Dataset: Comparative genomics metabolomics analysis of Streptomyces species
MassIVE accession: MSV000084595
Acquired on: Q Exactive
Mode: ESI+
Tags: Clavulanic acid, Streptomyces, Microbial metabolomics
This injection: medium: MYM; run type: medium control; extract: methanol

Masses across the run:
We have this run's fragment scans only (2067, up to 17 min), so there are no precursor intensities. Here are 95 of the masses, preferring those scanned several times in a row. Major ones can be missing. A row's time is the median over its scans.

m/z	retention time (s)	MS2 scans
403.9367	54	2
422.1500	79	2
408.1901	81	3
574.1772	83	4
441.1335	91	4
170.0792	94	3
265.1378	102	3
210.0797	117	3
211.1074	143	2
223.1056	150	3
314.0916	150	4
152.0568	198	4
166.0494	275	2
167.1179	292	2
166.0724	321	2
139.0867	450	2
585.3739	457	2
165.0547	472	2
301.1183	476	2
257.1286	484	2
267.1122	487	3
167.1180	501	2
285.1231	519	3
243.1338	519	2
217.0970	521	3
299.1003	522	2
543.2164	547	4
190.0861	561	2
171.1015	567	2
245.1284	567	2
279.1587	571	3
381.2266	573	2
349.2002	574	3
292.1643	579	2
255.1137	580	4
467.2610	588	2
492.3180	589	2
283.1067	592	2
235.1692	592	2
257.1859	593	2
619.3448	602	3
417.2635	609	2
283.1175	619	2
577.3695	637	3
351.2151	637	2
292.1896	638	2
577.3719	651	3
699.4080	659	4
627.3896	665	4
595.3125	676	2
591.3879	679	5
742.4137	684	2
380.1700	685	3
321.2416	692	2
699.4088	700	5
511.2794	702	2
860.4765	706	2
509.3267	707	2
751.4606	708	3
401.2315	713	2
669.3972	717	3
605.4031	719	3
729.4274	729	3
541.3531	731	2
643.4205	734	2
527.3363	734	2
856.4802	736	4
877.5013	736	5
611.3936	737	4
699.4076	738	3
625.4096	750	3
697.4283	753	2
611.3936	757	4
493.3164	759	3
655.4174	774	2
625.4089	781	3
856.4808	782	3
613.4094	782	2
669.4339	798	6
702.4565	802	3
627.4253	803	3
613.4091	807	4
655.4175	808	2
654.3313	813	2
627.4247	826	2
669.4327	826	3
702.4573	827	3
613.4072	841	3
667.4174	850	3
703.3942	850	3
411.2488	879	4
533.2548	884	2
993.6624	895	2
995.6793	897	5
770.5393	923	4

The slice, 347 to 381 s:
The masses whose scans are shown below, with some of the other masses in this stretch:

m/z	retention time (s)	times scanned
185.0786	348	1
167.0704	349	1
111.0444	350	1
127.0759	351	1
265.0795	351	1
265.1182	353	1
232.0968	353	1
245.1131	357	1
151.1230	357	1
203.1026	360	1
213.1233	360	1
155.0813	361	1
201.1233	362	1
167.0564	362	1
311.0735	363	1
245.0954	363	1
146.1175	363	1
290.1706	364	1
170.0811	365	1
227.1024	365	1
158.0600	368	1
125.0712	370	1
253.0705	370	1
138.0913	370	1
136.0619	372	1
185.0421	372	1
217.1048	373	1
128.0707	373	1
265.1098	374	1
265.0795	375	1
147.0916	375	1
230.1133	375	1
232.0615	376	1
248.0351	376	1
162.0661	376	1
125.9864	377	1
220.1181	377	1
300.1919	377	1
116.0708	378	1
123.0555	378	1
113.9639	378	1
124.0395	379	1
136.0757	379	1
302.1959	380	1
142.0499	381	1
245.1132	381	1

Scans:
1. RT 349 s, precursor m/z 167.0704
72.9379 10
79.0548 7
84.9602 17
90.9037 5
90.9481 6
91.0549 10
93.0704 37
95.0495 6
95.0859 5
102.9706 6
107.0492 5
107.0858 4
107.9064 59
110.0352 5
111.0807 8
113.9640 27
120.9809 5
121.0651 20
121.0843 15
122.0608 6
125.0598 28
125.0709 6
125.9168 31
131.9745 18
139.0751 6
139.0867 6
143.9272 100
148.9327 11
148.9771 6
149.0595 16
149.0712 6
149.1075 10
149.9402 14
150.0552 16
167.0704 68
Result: Mass differences fit H2O to 149.0595, C2H2O to 125.0598, CH2O2 to 121.0651, C2H2O3 to 93.0704. Likely formula C9H10O3 ([M+H]+, ion C9H11O3+). Much of the strong signal is not assigned to this ion.

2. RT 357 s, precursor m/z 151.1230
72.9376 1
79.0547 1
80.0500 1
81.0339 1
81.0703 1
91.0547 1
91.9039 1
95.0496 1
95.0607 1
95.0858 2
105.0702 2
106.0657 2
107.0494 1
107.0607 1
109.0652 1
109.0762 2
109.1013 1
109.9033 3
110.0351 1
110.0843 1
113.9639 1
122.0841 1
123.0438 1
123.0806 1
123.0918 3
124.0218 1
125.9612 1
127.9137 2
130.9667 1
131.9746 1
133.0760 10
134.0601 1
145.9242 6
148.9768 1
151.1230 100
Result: Mass differences fit C2H4 to 123.0918, C3H6 to 109.0762, C2H7N to 106.0657, C4H8 to 95.0607. Ion formula probably C9H15N2+. The call may need more than this one scan.

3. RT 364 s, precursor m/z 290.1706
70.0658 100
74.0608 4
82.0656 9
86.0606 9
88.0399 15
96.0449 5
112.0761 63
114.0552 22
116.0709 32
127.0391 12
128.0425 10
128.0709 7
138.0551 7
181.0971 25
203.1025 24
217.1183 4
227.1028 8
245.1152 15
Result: Ion formula probably C12H24N3O5+. Confidence 0.71.

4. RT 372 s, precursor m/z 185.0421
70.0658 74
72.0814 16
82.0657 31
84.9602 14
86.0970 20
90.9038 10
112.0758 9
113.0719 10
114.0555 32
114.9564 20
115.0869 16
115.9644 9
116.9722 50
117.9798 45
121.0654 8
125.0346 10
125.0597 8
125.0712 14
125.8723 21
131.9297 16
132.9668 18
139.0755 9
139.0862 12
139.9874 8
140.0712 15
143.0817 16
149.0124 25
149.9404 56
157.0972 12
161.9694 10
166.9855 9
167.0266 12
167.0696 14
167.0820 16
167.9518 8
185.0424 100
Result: Reads as inorganic or metal-containing ion. A better scan would help confirm this. Confidence 0.78.

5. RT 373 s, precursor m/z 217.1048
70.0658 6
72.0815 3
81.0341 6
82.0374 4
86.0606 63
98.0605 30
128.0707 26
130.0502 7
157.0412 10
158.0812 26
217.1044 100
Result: By mass alone: 158.0812 C7H12NO3+, 98.0605 C5H8NO+, 86.0606 C4H8NO+, 70.0658 C4H8N+.

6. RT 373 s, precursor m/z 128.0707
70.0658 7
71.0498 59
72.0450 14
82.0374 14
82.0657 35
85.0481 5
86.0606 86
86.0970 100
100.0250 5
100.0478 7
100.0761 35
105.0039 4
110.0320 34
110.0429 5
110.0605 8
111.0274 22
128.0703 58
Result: Mass differences fit CO to 100.0761, C2H2O to 86.0606, CH2O2 to 82.0657. Ion formula C6H10NO2+; adduct and structure open. A better scan would help confirm this. Confidence 0.97.

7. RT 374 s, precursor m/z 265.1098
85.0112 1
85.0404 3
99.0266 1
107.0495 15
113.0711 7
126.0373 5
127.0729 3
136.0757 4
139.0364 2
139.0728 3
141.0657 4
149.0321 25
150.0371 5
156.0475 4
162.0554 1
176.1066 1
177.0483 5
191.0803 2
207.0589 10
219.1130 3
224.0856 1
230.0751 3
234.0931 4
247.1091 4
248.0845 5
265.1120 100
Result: Mass differences fit NH3 to 248.0845. By mass alone: 136.0757 C8H10NO+, 113.0711 C5H9N2O+, 107.0495 C7H7O+, 85.0404 C3H5N2O+. Possible markers: 136.0757 (tyrosine immonium).

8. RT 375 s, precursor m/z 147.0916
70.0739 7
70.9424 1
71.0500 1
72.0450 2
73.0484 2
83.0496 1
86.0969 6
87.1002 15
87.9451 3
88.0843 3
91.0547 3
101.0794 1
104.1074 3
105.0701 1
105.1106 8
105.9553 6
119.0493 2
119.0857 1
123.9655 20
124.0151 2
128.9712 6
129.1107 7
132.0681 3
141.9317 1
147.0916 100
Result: Ion formula probably C9H11N2+.

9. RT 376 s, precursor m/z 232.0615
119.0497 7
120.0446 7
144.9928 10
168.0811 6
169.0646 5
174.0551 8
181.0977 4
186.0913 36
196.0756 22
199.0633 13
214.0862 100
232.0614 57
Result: Ion formula C7H15NNaO4S+; adduct and structure open. A better scan would help confirm this. Much of the strong signal is not assigned to this ion.

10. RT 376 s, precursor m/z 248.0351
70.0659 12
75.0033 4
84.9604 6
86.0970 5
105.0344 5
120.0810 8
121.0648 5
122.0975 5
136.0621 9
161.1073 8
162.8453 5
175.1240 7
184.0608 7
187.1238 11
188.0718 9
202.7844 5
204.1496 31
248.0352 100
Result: By mass alone: 136.0621 C5H6N5+. Possible markers: 136.0621 (protonated adenine).

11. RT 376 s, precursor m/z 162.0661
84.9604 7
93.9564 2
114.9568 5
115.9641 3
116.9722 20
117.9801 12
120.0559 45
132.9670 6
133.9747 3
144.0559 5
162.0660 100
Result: Mass differences fit H2O to 144.0559, C2H2O to 120.0559. Likely formula C8H7N3O ([M+H]+, ion C8H8N3O+). Confidence 0.86.

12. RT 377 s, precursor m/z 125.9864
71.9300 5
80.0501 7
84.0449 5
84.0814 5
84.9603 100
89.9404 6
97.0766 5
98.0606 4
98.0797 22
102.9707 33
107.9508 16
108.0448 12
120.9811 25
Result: Reads as calcium adduct ion (CaC3H4NO2+). Confidence 0.65.

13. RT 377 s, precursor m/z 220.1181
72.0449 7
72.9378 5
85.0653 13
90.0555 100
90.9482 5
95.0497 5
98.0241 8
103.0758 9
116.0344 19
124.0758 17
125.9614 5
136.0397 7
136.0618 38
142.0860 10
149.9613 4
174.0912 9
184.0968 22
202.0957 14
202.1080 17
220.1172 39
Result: Mass differences fit H2O to 202.1080, 2 H2O to 184.0968. [M+H]+ of C9H17NO5; best candidate, uncertain: pantothenic acid, CC(C)(CO)C(O)C(=O)NCCC(=O)O. Confidence 0.54.
Ranked candidates for C9H17NO5 [M+H]+:
- pantothenic acid, CC(C)(CO)C(O)C(=O)NCCC(=O)O 0.54
- 3-[(2,4-dihydroxy-4-methylpentanoyl)amino]propanoic acid, CC(C)(O)CC(O)C(=O)NCCC(=O)O 0.04
- none of these 0.42

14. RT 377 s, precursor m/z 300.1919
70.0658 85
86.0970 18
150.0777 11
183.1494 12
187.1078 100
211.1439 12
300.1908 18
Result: Likely formula C14H25N3O4 ([M+H]+, ion C14H26N3O4+). Confidence 0.99. Likely class: Carboxylic acids and derivatives.
Ranked candidates for C14H25N3O4 [M+H]+:
- Ile-Pro-Ala, CCC(C)C(N)C(=O)N1CCCC1C(=O)NC(C)C(=O)O 0.16
- Leu-Pro-Ala, CC(C)CC(N)C(=O)N1CCCC1C(=O)NC(C)C(=O)O 0.11
- none of these 0.73

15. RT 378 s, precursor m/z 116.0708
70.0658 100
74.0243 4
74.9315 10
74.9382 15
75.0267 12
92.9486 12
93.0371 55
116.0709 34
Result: Mass differences fit CH2O2 to 70.0658. [M+H]+ of C5H9NO2, probably Proline, O=C(O)C1CCCN1.

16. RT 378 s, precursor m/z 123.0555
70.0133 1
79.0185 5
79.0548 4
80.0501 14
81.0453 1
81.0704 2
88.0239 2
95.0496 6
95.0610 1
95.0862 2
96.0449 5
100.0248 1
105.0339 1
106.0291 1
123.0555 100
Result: Mass differences fit HCN to 96.0449, HNCO to 80.0501. [M+H]+ of C6H6N2O; a weak lead is Nicotinamide, NC(=O)c1cccnc1 or something close to it. Confidence 0.53. Likely class: Pyridines and derivatives.
Ranked candidates for C6H6N2O [M+H]+:
- Nicotinamide, NC(=O)c1cccnc1 0.32
- Isonicotinamide, NC(=O)c1ccncc1 0.08
- none of these 0.60

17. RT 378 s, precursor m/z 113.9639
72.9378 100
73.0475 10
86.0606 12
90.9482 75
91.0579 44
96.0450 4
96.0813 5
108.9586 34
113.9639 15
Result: Reads as iron adduct ion (FeC2H4NO+). Confidence 0.97.

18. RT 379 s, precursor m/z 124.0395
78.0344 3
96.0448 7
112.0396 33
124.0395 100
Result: Mass differences fit CO to 96.0448. Likely formula C6H5NO2 ([M+H]+, ion C6H6NO2+). Confidence 0.79.

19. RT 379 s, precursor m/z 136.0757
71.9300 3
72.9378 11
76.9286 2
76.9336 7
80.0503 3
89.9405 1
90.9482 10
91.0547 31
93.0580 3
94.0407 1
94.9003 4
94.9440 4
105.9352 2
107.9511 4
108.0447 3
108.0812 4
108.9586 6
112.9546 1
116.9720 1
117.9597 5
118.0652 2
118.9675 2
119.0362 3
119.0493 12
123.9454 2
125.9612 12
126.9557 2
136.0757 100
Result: Mass differences fit NH3 to 119.0493, CO to 108.0812, CH3NO to 91.0547. Ion formula C8H10NO+; adduct and structure open.

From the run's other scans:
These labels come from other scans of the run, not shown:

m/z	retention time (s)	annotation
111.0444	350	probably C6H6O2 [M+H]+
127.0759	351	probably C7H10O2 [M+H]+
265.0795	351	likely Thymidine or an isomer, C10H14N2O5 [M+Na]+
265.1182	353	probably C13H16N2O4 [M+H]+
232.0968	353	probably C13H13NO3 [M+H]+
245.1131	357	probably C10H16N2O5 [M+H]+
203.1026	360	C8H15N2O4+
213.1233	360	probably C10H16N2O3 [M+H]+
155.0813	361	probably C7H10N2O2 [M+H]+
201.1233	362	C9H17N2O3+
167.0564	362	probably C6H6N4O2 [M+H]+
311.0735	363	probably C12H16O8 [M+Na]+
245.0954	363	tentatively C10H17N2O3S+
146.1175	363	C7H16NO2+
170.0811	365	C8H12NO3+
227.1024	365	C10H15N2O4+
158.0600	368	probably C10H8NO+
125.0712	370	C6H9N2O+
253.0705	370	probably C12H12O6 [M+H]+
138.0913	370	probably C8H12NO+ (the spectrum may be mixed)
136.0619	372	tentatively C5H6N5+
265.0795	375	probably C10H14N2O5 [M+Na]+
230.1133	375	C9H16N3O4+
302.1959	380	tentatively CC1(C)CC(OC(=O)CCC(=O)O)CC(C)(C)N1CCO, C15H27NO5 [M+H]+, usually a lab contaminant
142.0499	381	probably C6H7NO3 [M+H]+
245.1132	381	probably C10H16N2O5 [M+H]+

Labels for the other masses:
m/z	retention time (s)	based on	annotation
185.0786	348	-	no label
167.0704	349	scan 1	probably C9H10O3 [M+H]+ (the spectrum may be mixed)
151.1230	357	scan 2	tentatively C9H15N2+
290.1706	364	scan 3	tentatively C12H24N3O5+
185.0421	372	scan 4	probably an inorganic or metal-containing ion
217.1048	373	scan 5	no label
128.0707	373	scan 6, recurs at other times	probably C6H10NO2+ (perhaps background, or a peak's tail)
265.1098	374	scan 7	no label
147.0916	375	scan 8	tentatively C9H11N2+
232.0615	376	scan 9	probably C7H15NNaO4S+ (the spectrum may be mixed)
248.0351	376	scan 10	no label
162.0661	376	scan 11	probably C8H7N3O [M+H]+
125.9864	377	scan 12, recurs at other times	probably a calcium adduct ion (perhaps background, or a peak's tail)
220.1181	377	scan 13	tentatively pantothenic acid, C9H17NO5 [M+H]+
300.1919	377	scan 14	probably C14H25N3O4 [M+H]+
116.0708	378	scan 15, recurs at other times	likely Proline, C5H9NO2 [M+H]+ (perhaps background, or a peak's tail)
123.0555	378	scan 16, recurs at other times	tentatively Nicotinamide or an isomer, C6H6N2O [M+H]+ (perhaps background, or a peak's tail)
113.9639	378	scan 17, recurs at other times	probably an iron adduct ion (perhaps background, or a peak's tail)
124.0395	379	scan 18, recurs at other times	probably C6H5NO2 [M+H]+ (perhaps background, or a peak's tail)
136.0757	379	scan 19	probably C8H10NO+